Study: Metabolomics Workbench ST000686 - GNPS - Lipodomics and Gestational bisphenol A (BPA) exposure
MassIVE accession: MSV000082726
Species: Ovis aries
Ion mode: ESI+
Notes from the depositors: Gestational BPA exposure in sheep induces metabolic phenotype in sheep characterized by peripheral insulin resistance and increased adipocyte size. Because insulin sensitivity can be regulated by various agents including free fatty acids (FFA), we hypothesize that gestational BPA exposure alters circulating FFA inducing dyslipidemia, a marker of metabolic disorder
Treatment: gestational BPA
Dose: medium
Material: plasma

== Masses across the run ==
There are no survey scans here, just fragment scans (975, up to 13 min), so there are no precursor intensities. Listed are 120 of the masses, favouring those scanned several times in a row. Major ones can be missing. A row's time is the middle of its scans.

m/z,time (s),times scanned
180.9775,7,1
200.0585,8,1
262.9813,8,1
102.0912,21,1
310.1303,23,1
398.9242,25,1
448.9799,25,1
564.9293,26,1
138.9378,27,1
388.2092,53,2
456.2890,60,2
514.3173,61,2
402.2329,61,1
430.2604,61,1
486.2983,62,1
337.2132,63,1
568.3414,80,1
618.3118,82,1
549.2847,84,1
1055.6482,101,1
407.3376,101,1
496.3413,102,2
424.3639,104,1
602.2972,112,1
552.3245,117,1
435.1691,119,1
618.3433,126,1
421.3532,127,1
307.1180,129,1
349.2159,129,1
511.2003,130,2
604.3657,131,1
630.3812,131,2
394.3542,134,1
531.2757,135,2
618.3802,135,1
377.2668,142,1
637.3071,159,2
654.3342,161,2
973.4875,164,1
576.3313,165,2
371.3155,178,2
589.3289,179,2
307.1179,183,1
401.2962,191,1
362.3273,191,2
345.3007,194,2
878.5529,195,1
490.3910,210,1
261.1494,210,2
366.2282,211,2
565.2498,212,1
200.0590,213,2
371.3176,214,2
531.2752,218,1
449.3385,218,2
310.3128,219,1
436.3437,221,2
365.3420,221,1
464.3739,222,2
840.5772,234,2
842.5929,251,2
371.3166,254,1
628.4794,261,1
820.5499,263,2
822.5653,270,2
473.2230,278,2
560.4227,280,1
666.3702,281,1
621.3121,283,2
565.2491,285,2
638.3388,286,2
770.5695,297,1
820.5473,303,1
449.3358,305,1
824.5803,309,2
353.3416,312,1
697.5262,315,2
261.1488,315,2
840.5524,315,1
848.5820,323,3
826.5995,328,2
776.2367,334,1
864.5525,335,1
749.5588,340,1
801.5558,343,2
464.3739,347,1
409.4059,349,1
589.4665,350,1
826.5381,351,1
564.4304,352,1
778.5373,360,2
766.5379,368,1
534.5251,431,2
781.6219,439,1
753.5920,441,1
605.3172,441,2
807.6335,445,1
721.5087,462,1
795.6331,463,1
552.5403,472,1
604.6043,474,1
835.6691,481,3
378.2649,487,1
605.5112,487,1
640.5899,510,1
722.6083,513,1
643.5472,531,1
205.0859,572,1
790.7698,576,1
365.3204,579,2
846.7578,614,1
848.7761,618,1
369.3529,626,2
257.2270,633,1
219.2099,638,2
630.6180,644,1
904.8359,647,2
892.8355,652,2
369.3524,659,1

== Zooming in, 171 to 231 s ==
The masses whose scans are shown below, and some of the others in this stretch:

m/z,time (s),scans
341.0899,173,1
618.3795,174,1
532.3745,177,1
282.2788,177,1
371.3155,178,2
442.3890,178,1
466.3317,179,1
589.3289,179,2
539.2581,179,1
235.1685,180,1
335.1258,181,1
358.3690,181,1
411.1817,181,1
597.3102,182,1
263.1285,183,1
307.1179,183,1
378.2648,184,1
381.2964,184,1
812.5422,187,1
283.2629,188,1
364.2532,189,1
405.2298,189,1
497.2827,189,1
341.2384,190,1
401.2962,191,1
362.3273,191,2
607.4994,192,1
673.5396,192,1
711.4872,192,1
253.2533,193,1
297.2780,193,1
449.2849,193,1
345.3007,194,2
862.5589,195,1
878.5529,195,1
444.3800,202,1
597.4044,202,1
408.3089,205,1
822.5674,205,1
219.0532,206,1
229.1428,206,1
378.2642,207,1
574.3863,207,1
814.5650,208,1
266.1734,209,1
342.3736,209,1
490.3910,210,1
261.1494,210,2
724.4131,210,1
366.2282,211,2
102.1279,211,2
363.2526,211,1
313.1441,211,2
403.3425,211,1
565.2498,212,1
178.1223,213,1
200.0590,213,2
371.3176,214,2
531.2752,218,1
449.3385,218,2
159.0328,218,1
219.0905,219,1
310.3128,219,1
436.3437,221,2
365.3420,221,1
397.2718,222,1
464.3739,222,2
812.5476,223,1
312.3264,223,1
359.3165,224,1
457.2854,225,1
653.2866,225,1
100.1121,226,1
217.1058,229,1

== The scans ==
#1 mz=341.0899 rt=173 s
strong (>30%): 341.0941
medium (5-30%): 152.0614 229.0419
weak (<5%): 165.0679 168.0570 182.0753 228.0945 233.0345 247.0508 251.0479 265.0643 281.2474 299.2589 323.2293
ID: Unassigned.

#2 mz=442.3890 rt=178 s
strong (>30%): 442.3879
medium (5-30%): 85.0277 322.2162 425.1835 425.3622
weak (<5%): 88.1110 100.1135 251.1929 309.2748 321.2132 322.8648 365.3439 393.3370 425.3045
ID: Losses from the precursor: NH3 to 425.3622. Low-mass fragments fit 88.1110 C5H14N+.

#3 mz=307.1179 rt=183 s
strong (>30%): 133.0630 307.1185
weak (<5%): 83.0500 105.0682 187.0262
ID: Ion formula C16H19O6+; adduct and structure open. A better scan would help confirm this.
Peaks:
- 133.0630 C9H9O+
- 307.1185 C16H19O6+ (precursor)

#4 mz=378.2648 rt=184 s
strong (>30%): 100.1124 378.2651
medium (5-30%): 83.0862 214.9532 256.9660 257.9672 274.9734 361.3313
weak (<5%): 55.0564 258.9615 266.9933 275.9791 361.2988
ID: C22H36NO4+; most likely C22H35NO4 as [M+H]+. No structure assigned. Likely class: Benzene and substituted derivatives.
Possible structures for C22H35NO4 [M+H]+ (probability):
- CCCCCCCCOC(=O)c1ccccc1C(=O)OCCN(CC)CC: 17%
- not listed: 83%
Peaks:
- 83.0862 C6H11+
- 100.1124 C6H14N+
- 378.2651 C22H36NO4+ (precursor)

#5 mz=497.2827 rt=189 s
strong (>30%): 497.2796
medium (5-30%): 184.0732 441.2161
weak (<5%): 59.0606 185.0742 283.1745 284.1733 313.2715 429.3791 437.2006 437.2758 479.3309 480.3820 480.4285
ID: Losses from the precursor: C4H8 to 441.2161. Low-mass fragments fit 59.0606 C2H7N2+.

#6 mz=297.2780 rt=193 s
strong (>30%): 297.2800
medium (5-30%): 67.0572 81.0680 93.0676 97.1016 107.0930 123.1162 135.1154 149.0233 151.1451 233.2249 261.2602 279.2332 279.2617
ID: Tentative composition C19H37O2+.

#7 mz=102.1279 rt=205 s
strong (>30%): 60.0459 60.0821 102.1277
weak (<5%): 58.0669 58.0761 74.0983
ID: Tentative composition C6H16N+. Possibly formed in the source.

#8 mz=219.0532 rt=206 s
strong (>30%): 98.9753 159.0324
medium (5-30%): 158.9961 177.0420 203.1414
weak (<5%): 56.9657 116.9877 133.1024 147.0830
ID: Likely metal adduct ion.

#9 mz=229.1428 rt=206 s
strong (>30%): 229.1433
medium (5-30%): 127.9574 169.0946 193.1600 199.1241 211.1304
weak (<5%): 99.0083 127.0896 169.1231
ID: Losses from the precursor: H2O to 211.1304. Low-mass fragments fit 169.1231 C10H17O2+, 99.0083 C4H3O3+.

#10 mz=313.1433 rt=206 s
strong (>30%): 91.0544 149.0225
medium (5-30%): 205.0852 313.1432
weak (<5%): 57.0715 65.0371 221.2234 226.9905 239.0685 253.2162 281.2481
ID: [M+H]+ of C19H20O4; probably Benzyl butyl phthalate, CCCCOC(=O)c1ccccc1C(=O)OCc1ccccc1 or a near isomer.
Peaks:
- 91.0544 C7H7+
- 149.0225 C8H5O3+
- 205.0852 C12H13O3+
- 313.1432 C19H21O4+ (precursor)

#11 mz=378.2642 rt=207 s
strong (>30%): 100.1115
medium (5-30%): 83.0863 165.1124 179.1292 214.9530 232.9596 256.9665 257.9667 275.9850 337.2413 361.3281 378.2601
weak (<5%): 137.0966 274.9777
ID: C22H36NO4+; most likely C22H35NO4 as [M+H]+. No structure assigned.
Possible structures for C22H35NO4 [M+H]+ (probability):
- CCCCCCCCOC(=O)c1ccccc1C(=O)OCCN(CC)CC: 16%
- not listed: 84%
Peaks:
- 83.0863 C6H11+
- 100.1115 C6H14N+
- 137.0966 C9H13O+
- 165.1124 C7H17O4+
- 378.2601 C22H36NO4+ (precursor)

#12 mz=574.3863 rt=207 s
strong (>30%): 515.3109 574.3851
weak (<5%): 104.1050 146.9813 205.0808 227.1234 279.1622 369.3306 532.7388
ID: C28H58NNaO7P+; most likely C28H58NO7P as [M+Na]+. No structure assigned.
Peaks:
- 515.3109 C25H49NaO7P+ (C3H9N lost)
- 574.3851 C28H58NNaO7P+ (precursor)

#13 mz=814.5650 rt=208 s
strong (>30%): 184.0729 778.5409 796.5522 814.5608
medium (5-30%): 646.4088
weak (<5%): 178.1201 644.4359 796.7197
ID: Tentative composition C44H81NO10P+.
Peaks:
- 184.0729 C5H15NO4P+
- 646.4088 C33H61NO9P+
- 796.5522 C44H79NO9P+ (H2O lost)
- 814.5608 C44H81NO10P+ (precursor)

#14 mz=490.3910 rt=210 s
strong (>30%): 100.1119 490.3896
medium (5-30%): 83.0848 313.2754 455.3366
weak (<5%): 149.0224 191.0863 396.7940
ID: C30H52NO4+; most likely C30H51NO4 as [M+H]+. No structure assigned.
Peaks:
- 83.0848 C6H11+
- 100.1119 C6H14N+
- 149.0224 C8H5O3+
- 490.3896 C30H52NO4+ (precursor)

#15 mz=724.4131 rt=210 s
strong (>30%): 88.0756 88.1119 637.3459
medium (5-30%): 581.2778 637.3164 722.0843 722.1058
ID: Low-mass fragments fit 88.1119 C5H14N+, 88.0756 C4H10NO+.

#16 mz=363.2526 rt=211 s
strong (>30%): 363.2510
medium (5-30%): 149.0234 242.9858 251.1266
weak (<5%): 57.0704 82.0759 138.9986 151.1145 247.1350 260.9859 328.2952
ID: Tentative composition C20H36NaO4+. A better scan would help confirm this.

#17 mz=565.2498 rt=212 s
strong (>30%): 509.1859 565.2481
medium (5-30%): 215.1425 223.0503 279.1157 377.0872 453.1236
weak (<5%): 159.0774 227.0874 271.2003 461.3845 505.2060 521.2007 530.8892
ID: Tentative composition C29H43O7P2+.
Peaks:
- 215.1425 C15H19O+
- 377.0872 C15H23O7P2+
- 453.1236 C21H27O7P2+
- 509.1859 C25H35O7P2+ (C4H8 lost)
- 565.2481 C29H43O7P2+ (precursor)

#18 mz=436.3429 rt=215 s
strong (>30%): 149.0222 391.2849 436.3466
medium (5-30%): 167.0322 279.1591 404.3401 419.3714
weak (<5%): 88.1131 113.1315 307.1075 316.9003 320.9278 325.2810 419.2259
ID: Losses from the precursor: C2H7N to 391.2849. Low-mass fragments fit 113.1315 C8H17+.

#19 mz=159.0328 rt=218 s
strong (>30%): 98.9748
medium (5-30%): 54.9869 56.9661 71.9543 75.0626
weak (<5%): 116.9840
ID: Likely inorganic or metal-containing ion.

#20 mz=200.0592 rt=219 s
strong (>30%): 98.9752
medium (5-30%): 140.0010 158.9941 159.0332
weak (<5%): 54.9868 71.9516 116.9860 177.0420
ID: Reads as calcium adduct ion (CaC7H14NO3+).

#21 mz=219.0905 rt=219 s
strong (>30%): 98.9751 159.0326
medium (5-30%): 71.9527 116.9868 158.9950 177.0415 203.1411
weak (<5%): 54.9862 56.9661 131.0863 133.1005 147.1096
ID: Likely metal adduct ion.

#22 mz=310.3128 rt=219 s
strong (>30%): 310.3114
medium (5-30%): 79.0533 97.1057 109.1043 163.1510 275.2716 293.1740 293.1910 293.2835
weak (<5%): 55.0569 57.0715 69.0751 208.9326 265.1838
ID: Tentative composition C20H40NO+. A better scan would help confirm this.

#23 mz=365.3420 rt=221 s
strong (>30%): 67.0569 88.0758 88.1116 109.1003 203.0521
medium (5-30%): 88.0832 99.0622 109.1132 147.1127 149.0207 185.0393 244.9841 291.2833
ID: Tentative composition C24H45O2+. This ion alone may not settle the call.

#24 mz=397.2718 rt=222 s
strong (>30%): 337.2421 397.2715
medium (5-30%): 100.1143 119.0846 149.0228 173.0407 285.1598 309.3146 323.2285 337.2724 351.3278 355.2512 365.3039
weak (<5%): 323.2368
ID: Ion formula C21H42KO4+; adduct and structure open. This ion alone may not settle the call.

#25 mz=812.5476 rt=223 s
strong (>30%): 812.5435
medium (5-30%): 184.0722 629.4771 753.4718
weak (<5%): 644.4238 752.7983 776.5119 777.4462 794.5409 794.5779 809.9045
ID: Tentative composition C42H80NNaO10P+. This ion alone may not settle the call.
Peaks:
- 753.4718 C39H71NaO10P+ (C3H9N lost)
- 812.5435 C42H80NNaO10P+ (precursor)

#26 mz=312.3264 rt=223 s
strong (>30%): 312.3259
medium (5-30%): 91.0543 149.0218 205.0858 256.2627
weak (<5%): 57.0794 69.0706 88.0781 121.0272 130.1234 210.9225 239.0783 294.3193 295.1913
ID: Tentative composition C20H42NO+.

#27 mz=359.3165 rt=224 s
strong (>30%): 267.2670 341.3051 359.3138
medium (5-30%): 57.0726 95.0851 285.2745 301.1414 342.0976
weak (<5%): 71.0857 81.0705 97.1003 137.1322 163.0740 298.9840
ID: Probably MG 18:0, C21H42O4, as [M+H]+.
Peaks:
- 71.0857 C5H11+
- 81.0705 C6H9+
- 95.0851 C7H11+
- 137.1322 C10H17+
- 267.2670 C18H35O+ (C3H8O3 lost)
- 341.3051 C21H41O3+ (H2O lost)
- 359.3138 C21H43O4+ (precursor)

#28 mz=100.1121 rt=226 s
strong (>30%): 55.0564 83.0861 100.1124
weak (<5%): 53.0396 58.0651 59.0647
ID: Ion formula C6H14N+; adduct and structure open. A better scan would help confirm this. Much of the strong signal is not assigned to this ion.

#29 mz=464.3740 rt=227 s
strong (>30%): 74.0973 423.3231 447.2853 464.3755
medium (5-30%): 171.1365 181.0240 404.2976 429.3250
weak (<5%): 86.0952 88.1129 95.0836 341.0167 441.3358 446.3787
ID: Tentative composition C28H50NO4+. A better scan would help confirm this.

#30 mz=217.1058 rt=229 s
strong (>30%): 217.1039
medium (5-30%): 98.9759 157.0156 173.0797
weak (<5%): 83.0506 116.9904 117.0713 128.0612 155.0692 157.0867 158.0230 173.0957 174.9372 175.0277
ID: No confident match or formula.

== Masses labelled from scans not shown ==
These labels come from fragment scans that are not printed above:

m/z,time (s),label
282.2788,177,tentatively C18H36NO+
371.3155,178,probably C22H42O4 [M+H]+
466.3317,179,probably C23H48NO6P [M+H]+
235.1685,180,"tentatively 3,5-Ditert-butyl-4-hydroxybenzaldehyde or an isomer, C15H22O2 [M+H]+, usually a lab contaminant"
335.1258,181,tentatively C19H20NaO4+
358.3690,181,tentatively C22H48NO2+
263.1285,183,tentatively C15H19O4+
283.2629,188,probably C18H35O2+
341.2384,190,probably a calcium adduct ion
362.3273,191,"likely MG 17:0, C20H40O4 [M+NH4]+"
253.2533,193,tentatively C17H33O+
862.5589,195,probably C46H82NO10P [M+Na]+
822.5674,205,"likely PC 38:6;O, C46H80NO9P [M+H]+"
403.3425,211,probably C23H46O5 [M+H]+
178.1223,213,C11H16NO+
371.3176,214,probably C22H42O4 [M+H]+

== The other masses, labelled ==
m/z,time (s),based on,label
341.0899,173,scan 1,unassigned
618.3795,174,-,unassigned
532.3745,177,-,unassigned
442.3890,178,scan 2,unassigned
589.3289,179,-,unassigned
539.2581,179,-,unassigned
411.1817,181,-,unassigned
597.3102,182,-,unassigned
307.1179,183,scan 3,probably C16H19O6+
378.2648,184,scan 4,probably C22H35NO4 [M+H]+
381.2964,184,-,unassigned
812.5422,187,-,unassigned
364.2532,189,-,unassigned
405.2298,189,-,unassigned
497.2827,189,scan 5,unassigned
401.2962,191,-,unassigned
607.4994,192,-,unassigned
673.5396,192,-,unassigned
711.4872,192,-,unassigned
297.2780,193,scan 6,tentatively C19H37O2+
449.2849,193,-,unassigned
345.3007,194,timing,probably [M+H]+ of the molecule that gives 362.3273 (likely MG 17:0)
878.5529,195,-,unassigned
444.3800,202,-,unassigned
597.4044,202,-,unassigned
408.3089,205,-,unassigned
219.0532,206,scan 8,probably a metal adduct ion
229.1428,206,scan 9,unassigned
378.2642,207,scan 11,probably C22H35NO4 [M+H]+
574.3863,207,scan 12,probably C28H58NO7P [M+Na]+
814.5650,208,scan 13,tentatively C44H81NO10P+
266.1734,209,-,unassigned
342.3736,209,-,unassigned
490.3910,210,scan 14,probably C30H51NO4 [M+H]+
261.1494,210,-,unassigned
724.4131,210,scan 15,unassigned
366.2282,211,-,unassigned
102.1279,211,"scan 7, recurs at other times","tentatively C6H16N+ (perhaps background, or a peak's tail)"
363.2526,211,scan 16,tentatively C20H36NaO4+
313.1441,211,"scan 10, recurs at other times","likely Benzyl butyl phthalate or an isomer, C19H20O4 [M+H]+, usually a lab contaminant (perhaps background, or a peak's tail)"
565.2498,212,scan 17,tentatively C29H43O7P2+
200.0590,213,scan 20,probably a calcium adduct ion
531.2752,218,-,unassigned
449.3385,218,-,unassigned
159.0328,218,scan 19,probably an inorganic or metal-containing ion
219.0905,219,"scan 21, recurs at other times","probably a metal adduct ion (perhaps background, or a peak's tail)"
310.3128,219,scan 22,tentatively C20H40NO+
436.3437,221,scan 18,unassigned
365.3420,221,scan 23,tentatively C24H45O2+
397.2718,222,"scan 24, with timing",probably [M+K]+ of the molecule that gives 359.3165 (likely MG 18:0)
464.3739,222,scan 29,tentatively C28H50NO4+
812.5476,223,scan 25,tentatively C42H80NNaO10P+
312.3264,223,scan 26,tentatively C20H42NO+
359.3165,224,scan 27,"likely MG 18:0, C21H42O4 [M+H]+"
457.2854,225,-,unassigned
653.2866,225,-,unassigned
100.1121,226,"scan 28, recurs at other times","probably C6H14N+ (the spectrum may be mixed) (perhaps background, or a peak's tail)"
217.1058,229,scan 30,unassigned

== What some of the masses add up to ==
- At 191 s, 2 masses probably come from one molecule, likely MG 17:0 (C20H40O4): 362.3273 [M+NH4]+ and 345.3007 [M+H]+.
- At 224 s, 2 masses probably come from one molecule, likely MG 18:0 (C21H42O4): 359.3165 [M+H]+ and 397.2718 [M+K]+.